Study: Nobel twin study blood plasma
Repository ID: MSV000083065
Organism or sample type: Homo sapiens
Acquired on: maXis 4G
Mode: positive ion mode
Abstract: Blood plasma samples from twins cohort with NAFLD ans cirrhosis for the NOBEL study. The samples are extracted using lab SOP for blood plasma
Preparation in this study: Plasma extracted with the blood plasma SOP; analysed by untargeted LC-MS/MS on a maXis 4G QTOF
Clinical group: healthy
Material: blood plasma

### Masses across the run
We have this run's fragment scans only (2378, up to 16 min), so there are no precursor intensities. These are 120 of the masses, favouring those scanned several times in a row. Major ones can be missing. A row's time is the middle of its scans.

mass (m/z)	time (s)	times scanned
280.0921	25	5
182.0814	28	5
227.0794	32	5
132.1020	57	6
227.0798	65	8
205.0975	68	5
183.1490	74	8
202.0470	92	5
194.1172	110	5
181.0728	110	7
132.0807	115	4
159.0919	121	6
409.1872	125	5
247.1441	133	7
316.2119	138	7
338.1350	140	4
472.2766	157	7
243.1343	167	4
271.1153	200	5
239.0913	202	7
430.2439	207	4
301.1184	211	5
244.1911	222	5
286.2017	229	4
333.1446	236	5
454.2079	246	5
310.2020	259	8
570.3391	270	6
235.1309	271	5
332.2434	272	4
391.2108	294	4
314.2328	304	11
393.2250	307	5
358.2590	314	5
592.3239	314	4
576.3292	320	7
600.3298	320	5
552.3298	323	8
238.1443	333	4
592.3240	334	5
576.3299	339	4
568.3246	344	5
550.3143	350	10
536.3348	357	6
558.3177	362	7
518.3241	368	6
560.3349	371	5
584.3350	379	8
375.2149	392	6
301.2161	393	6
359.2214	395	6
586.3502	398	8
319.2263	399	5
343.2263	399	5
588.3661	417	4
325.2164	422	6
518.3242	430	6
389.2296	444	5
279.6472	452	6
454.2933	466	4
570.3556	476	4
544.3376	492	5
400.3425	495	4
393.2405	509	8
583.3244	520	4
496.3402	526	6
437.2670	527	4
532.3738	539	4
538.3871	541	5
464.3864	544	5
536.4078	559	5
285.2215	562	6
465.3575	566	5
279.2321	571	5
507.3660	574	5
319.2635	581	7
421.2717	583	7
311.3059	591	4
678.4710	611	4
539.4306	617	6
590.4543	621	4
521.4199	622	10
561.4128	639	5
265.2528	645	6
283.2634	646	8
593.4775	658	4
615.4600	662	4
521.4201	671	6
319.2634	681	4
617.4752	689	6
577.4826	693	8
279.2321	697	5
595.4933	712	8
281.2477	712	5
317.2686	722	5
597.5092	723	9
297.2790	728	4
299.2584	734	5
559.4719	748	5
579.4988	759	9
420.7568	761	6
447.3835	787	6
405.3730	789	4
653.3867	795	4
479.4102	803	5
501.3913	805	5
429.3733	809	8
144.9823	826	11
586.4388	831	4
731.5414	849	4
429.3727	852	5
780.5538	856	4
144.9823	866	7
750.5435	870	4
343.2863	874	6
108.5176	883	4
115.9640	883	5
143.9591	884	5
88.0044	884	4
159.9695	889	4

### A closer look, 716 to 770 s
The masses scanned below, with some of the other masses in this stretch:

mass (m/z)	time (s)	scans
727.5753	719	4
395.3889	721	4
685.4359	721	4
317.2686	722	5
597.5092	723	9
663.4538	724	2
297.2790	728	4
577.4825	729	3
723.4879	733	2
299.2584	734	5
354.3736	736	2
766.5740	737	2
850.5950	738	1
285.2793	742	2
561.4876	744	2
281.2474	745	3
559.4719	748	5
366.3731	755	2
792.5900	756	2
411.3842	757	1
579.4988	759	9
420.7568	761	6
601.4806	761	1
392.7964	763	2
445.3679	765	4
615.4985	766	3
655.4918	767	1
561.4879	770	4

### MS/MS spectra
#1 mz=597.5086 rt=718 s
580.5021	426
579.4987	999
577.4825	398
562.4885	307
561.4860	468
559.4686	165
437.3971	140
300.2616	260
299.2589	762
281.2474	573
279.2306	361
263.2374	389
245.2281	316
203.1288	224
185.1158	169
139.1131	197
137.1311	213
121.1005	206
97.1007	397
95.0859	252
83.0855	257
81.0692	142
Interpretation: Ion formula probably C36H69O6+.
Assigned peaks:
- 579.4987 C36H67O5+
- 299.2589 C18H35O3+
- 281.2474 C18H33O2+
- 263.2374 C18H31O+
- 203.1288 C10H19O4+
- 121.1005 C9H13+
- 97.1007 C7H13+
- 95.0859 C7H11+
- 83.0855 C6H11+
- 81.0692 C6H9+

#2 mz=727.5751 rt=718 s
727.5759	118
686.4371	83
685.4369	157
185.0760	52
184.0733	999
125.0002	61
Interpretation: sphingomyelin; SM 36:3;O2; C41H79N2O6P; [M+H]+. Only the total of carbons and double bonds is known.
Assigned peaks:
- 727.5759 C41H80N2O6P+ precursor
- 184.0733 C5H15NO4P+
- 125.0002 C2H6O4P+

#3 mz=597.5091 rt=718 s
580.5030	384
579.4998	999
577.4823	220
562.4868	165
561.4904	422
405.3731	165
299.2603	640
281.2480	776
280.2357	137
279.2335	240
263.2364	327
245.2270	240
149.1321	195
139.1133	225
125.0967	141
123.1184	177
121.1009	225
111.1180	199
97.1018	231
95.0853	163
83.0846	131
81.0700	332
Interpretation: Ion formula probably C36H69O6+.
Assigned peaks:
- 579.4998 C36H67O5+
- 405.3731 C27H49O2+
- 281.2480 C18H33O2+
- 263.2364 C18H31O+
- 245.2270 C18H29+
- 149.1321 C11H17+
- 125.0967 C8H13O+
- 121.1009 C9H13+
- 97.1018 C7H13+
- 95.0853 C7H11+
- 83.0846 C6H11+
- 81.0700 C6H9+

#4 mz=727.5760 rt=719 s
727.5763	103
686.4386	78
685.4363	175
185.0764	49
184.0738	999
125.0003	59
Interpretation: Lipid: SM 36:3;O2 (C41H79N2O6P, [M+H]+). Only the total of carbons and double bonds is known.
Assigned peaks:
- 727.5763 C41H80N2O6P+ precursor
- 184.0738 C5H15NO4P+
- 125.0003 C2H6O4P+

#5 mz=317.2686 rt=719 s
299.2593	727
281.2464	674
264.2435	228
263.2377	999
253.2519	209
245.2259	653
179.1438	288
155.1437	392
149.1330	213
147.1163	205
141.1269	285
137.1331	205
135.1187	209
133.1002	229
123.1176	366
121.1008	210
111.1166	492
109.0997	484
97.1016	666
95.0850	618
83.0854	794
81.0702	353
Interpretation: Likely formula C18H36O4 ([M+H]+, ion C18H37O4+).
Candidates for C18H36O4 [M+H]+, with the chance of each:
- 9,10-Dihydroxystearic acid, CCCCCCCCC(O)C(O)CCCCCCCC(=O)O 0.11
- 10,13-dihydroxyoctadecanoic acid, CCCCCC(O)CCC(O)CCCCCCCCC(=O)O 0.08
- 8,11-dihydroxyoctadecanoic acid, CCCCCCCC(O)CCC(O)CCCCCCC(=O)O 0.06
- 10,12-dihydroxyoctadecanoic acid, CCCCCCC(O)CC(O)CCCCCCCCC(=O)O 0.06
- 9,12-dihydroxy stearic acid, CCCCCCC(O)CCC(O)CCCCCCCC(=O)O 0.05
- none of these 0.64
Assigned peaks:
- 299.2593 C18H35O3+
- 263.2377 C18H31O+
- 253.2519 C17H33O+
- 245.2259 C18H29+
- 155.1437 C10H19O+
- 149.1330 C11H17+
- 147.1163 C11H15+
- 141.1269 C9H17O+
- 137.1331 C10H17+
- 123.1176 C9H15+
- 121.1008 C9H13+
- 111.1166 C8H15+
- 97.1016 C7H13+
- 95.0850 C7H11+
- 83.0854 C6H11+
- 81.0702 C6H9+

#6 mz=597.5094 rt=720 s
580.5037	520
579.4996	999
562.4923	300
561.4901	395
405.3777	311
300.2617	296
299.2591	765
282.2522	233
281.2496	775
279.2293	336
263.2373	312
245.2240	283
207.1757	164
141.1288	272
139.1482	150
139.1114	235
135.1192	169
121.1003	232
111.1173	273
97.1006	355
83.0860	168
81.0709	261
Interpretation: Ion formula probably C36H69O6+. A better scan would help confirm this.
Assigned peaks:
- 579.4996 C36H67O5+
- 561.4901 C36H65O4+
- 299.2591 C18H35O3+
- 263.2373 C18H31O+
- 139.1482 C10H19+
- 139.1114 C9H15O+
- 121.1003 C9H13+
- 111.1173 C8H15+
- 97.1006 C7H13+
- 83.0860 C6H11+
- 81.0709 C6H9+

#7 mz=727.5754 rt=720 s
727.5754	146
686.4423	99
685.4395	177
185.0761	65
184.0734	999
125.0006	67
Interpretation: SM 36:3;O2, C41H79N2O6P, [M+H]+; sphingomyelin by its class-specific fragments.
Assigned peaks:
- 727.5754 C41H80N2O6P+ precursor
- 184.0734 C5H15NO4P+
- 125.0006 C2H6O4P+

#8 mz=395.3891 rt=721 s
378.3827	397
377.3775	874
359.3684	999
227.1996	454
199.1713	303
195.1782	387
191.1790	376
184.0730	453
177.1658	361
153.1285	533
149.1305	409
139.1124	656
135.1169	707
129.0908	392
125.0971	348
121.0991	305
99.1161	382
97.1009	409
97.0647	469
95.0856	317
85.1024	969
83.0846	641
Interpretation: Neutral losses: H2O to 377.3775, 2 H2O to 359.3684. Low-mass fragments fit 135.1169 C10H15+, 129.0908 C7H13O2+, 97.1009 C7H13+, 97.0647 C6H9O+, 95.0856 C7H11+. No formula scored well. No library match.

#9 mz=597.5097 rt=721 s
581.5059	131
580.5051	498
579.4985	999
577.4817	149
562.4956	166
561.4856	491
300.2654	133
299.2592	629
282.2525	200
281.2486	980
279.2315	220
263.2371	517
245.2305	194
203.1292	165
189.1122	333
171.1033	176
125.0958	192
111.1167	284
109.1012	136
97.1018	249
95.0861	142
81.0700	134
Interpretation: Ion formula probably C36H69O6+.
Assigned peaks:
- 579.4985 C36H67O5+
- 562.4956 C36H66O4+•
- 299.2592 C18H35O3+
- 281.2486 C18H33O2+
- 279.2315 C18H31O2+
- 263.2371 C18H31O+
- 189.1122 C9H17O4+
- 125.0958 C8H13O+
- 111.1167 C8H15+
- 109.1012 C8H13+
- 97.1018 C7H13+
- 95.0861 C7H11+
- 81.0700 C6H9+

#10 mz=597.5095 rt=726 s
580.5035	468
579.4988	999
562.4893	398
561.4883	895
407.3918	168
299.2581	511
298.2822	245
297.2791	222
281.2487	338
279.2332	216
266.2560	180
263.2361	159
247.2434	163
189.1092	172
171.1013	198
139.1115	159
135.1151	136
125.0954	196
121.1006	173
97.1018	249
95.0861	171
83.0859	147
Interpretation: Ion formula C36H69O6+; adduct and structure open.
Assigned peaks:
- 579.4988 C36H67O5+
- 561.4883 C36H65O4+
- 299.2581 C18H35O3+
- 297.2791 C19H37O2+
- 281.2487 C18H33O2+
- 171.1013 C9H15O3+
- 139.1115 C9H15O+
- 125.0954 C8H13O+
- 121.1006 C9H13+
- 97.1018 C7H13+
- 95.0861 C7H11+
- 83.0859 C6H11+

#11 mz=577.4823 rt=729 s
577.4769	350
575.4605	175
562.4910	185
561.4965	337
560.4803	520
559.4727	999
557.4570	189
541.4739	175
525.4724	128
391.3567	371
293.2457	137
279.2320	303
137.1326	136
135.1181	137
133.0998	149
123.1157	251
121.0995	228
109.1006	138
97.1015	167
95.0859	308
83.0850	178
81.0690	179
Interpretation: Ion formula C36H65O5+; adduct and structure open.
Assigned peaks:
- 577.4769 C36H65O5+ precursor
- 560.4803 C36H64O4+•
- 559.4727 C36H63O4+
- 391.3567 C26H47O2+
- 279.2320 C18H31O2+
- 137.1326 C10H17+
- 109.1006 C8H13+
- 97.1015 C7H13+
- 95.0859 C7H11+
- 83.0850 C6H11+
- 81.0690 C6H9+

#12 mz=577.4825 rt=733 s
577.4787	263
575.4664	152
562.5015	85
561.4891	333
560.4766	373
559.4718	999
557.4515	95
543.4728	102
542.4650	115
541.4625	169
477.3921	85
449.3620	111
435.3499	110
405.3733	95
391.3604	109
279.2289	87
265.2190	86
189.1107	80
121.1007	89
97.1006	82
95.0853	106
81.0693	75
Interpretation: Ion formula C36H65O5+; adduct and structure open.
Assigned peaks:
- 577.4787 C36H65O5+ precursor
- 559.4718 C36H63O4+
- 541.4625 C36H61O3+
- 449.3620 C28H49O4+
- 405.3733 C27H49O2+
- 121.1007 C9H13+
- 97.1006 C7H13+
- 95.0853 C7H11+
- 81.0693 C6H9+

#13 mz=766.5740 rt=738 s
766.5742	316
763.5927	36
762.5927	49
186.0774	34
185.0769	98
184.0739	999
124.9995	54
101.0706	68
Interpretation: Level 3: PC O-36:5 | C44H80NO7P | [M+H]+. Only the total of carbons and double bonds is known.
Assigned peaks:
- 766.5742 C44H81NO7P+ precursor
- 184.0739 C5H15NO4P+
- 124.9995 C2H6O4P+

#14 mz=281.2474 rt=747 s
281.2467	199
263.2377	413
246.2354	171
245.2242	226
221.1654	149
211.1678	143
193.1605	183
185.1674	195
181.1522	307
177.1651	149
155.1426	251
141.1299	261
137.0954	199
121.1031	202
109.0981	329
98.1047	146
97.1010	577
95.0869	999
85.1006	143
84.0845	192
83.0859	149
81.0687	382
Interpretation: Ion formula C18H33O2+; adduct and structure open.

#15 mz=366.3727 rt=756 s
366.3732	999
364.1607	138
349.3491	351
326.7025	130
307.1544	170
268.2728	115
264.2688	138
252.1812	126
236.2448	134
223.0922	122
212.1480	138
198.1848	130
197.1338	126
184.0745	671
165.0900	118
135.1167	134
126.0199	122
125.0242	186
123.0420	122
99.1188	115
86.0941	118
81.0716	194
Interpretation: Low-mass fragments fit 135.1167 C10H15+. No formula scored well. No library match.

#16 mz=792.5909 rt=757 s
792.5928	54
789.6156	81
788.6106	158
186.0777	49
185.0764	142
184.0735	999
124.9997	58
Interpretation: ether phosphatidylcholine; PC O-38:6; C46H82NO7P; [M+H]+. Sum composition; the individual chains are not resolved.
Assigned peaks:
- 792.5928 C46H83NO7P+ precursor
- 184.0735 C5H15NO4P+
- 124.9997 C2H6O4P+

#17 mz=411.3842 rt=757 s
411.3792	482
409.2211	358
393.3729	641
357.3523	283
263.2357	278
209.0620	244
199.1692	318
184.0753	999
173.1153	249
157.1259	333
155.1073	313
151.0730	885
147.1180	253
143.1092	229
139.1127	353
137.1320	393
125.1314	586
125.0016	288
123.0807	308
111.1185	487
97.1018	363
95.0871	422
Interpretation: Neutral losses: H2O to 393.3729, 3 H2O to 357.3523. Low-mass fragments fit 155.1073 C9H15O2+, 123.0807 C8H11O+. No formula scored well. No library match.

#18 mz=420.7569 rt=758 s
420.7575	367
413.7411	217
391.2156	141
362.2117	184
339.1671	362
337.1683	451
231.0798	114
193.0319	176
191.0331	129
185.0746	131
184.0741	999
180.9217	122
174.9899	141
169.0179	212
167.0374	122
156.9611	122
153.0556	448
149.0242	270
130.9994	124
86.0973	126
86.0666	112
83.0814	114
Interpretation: No formula scored well. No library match.

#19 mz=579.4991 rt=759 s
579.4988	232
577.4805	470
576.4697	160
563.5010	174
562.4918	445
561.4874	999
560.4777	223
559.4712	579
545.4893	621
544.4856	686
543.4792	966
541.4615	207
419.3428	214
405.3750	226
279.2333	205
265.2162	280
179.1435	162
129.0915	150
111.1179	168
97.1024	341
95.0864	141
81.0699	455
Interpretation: Likely formula C36H66O5 ([M+H]+, ion C36H67O5+).

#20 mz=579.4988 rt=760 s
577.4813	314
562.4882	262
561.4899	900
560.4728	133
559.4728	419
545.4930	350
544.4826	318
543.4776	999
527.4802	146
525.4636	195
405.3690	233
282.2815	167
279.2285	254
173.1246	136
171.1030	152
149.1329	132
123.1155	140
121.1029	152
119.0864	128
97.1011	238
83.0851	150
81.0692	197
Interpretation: Ion formula C36H67O5+; adduct and structure open.

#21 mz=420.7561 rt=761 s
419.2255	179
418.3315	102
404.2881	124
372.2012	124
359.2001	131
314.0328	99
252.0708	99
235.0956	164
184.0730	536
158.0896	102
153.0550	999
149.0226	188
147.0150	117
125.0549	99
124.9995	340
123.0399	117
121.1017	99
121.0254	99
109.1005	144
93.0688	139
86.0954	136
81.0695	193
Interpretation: Low-mass fragments fit 153.0550 C8H9O3+, 121.1017 C9H13+, 81.0695 C6H9+. No formula scored well. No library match.

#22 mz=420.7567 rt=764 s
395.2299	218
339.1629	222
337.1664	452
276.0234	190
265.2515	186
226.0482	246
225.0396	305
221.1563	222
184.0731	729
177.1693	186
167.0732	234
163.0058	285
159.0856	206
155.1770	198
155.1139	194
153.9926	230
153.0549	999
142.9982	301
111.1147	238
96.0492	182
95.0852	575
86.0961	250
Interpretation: Low-mass fragments fit 153.0549 C8H9O3+, 95.0852 C7H11+, 86.0961 C5H12N+. No formula scored well. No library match.

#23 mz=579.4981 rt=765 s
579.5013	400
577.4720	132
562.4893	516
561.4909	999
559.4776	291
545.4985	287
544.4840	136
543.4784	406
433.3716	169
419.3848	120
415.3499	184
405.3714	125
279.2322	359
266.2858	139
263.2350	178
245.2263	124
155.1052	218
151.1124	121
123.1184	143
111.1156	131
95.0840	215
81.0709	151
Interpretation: Ion formula C36H67O5+; adduct and structure open.

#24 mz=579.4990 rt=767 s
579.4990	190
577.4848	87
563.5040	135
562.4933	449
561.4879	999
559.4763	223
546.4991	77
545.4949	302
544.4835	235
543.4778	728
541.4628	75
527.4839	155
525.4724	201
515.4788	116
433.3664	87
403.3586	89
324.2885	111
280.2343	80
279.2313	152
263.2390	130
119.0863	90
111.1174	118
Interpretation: Likely formula C36H66O5 ([M+H]+, ion C36H67O5+).

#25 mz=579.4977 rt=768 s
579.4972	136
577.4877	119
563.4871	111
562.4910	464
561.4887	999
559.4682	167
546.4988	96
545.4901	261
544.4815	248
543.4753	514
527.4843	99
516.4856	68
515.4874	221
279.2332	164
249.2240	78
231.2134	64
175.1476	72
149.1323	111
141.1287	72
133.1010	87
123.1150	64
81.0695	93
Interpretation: Ion formula C36H67O5+; adduct and structure open. A better scan would help confirm this.

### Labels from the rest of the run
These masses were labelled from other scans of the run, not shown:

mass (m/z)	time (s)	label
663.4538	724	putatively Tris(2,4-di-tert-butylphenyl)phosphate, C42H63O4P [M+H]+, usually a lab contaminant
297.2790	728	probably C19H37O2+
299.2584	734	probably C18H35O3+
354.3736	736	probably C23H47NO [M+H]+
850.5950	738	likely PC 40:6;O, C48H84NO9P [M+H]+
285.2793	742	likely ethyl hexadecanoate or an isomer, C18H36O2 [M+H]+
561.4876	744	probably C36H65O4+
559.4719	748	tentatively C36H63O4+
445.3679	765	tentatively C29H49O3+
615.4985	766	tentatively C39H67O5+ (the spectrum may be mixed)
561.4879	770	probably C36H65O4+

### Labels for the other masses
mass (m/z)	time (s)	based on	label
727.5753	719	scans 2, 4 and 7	SM 36:3;O2, C41H79N2O6P [M+H]+
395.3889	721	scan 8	unknown
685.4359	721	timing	probably [M+Na]+ of the molecule that gives 663.4538 (putatively Tris(2,4-di-tert-butylphenyl)phosphate), usually a lab contaminant
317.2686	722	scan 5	probably C18H36O4 [M+H]+
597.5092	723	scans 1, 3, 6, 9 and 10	tentatively C36H69O6+
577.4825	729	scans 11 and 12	C36H65O5+
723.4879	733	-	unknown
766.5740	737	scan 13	PC O-36:5, C44H80NO7P [M+H]+
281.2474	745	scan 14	probably C18H33O2+
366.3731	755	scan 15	unknown
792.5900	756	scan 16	PC O-38:6, C46H82NO7P [M+H]+
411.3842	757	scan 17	unknown
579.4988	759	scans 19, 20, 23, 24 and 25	probably C36H66O5 [M+H]+
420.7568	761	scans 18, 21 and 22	unknown
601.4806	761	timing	probably [M+Na]+ of the molecule that gives 579.4988 (C36H66O5)
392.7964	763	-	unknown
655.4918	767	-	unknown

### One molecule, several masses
- At 724 s, 2 masses probably come from one molecule, putatively Tris(2,4-di-tert-butylphenyl)phosphate (C42H63O4P), usually a lab contaminant: 663.4538 [M+H]+ and 685.4359 [M+Na]+.
- At 759 s, 2 masses probably come from one molecule, C36H66O5: 579.4988 [M+H]+ and 601.4806 [M+Na]+.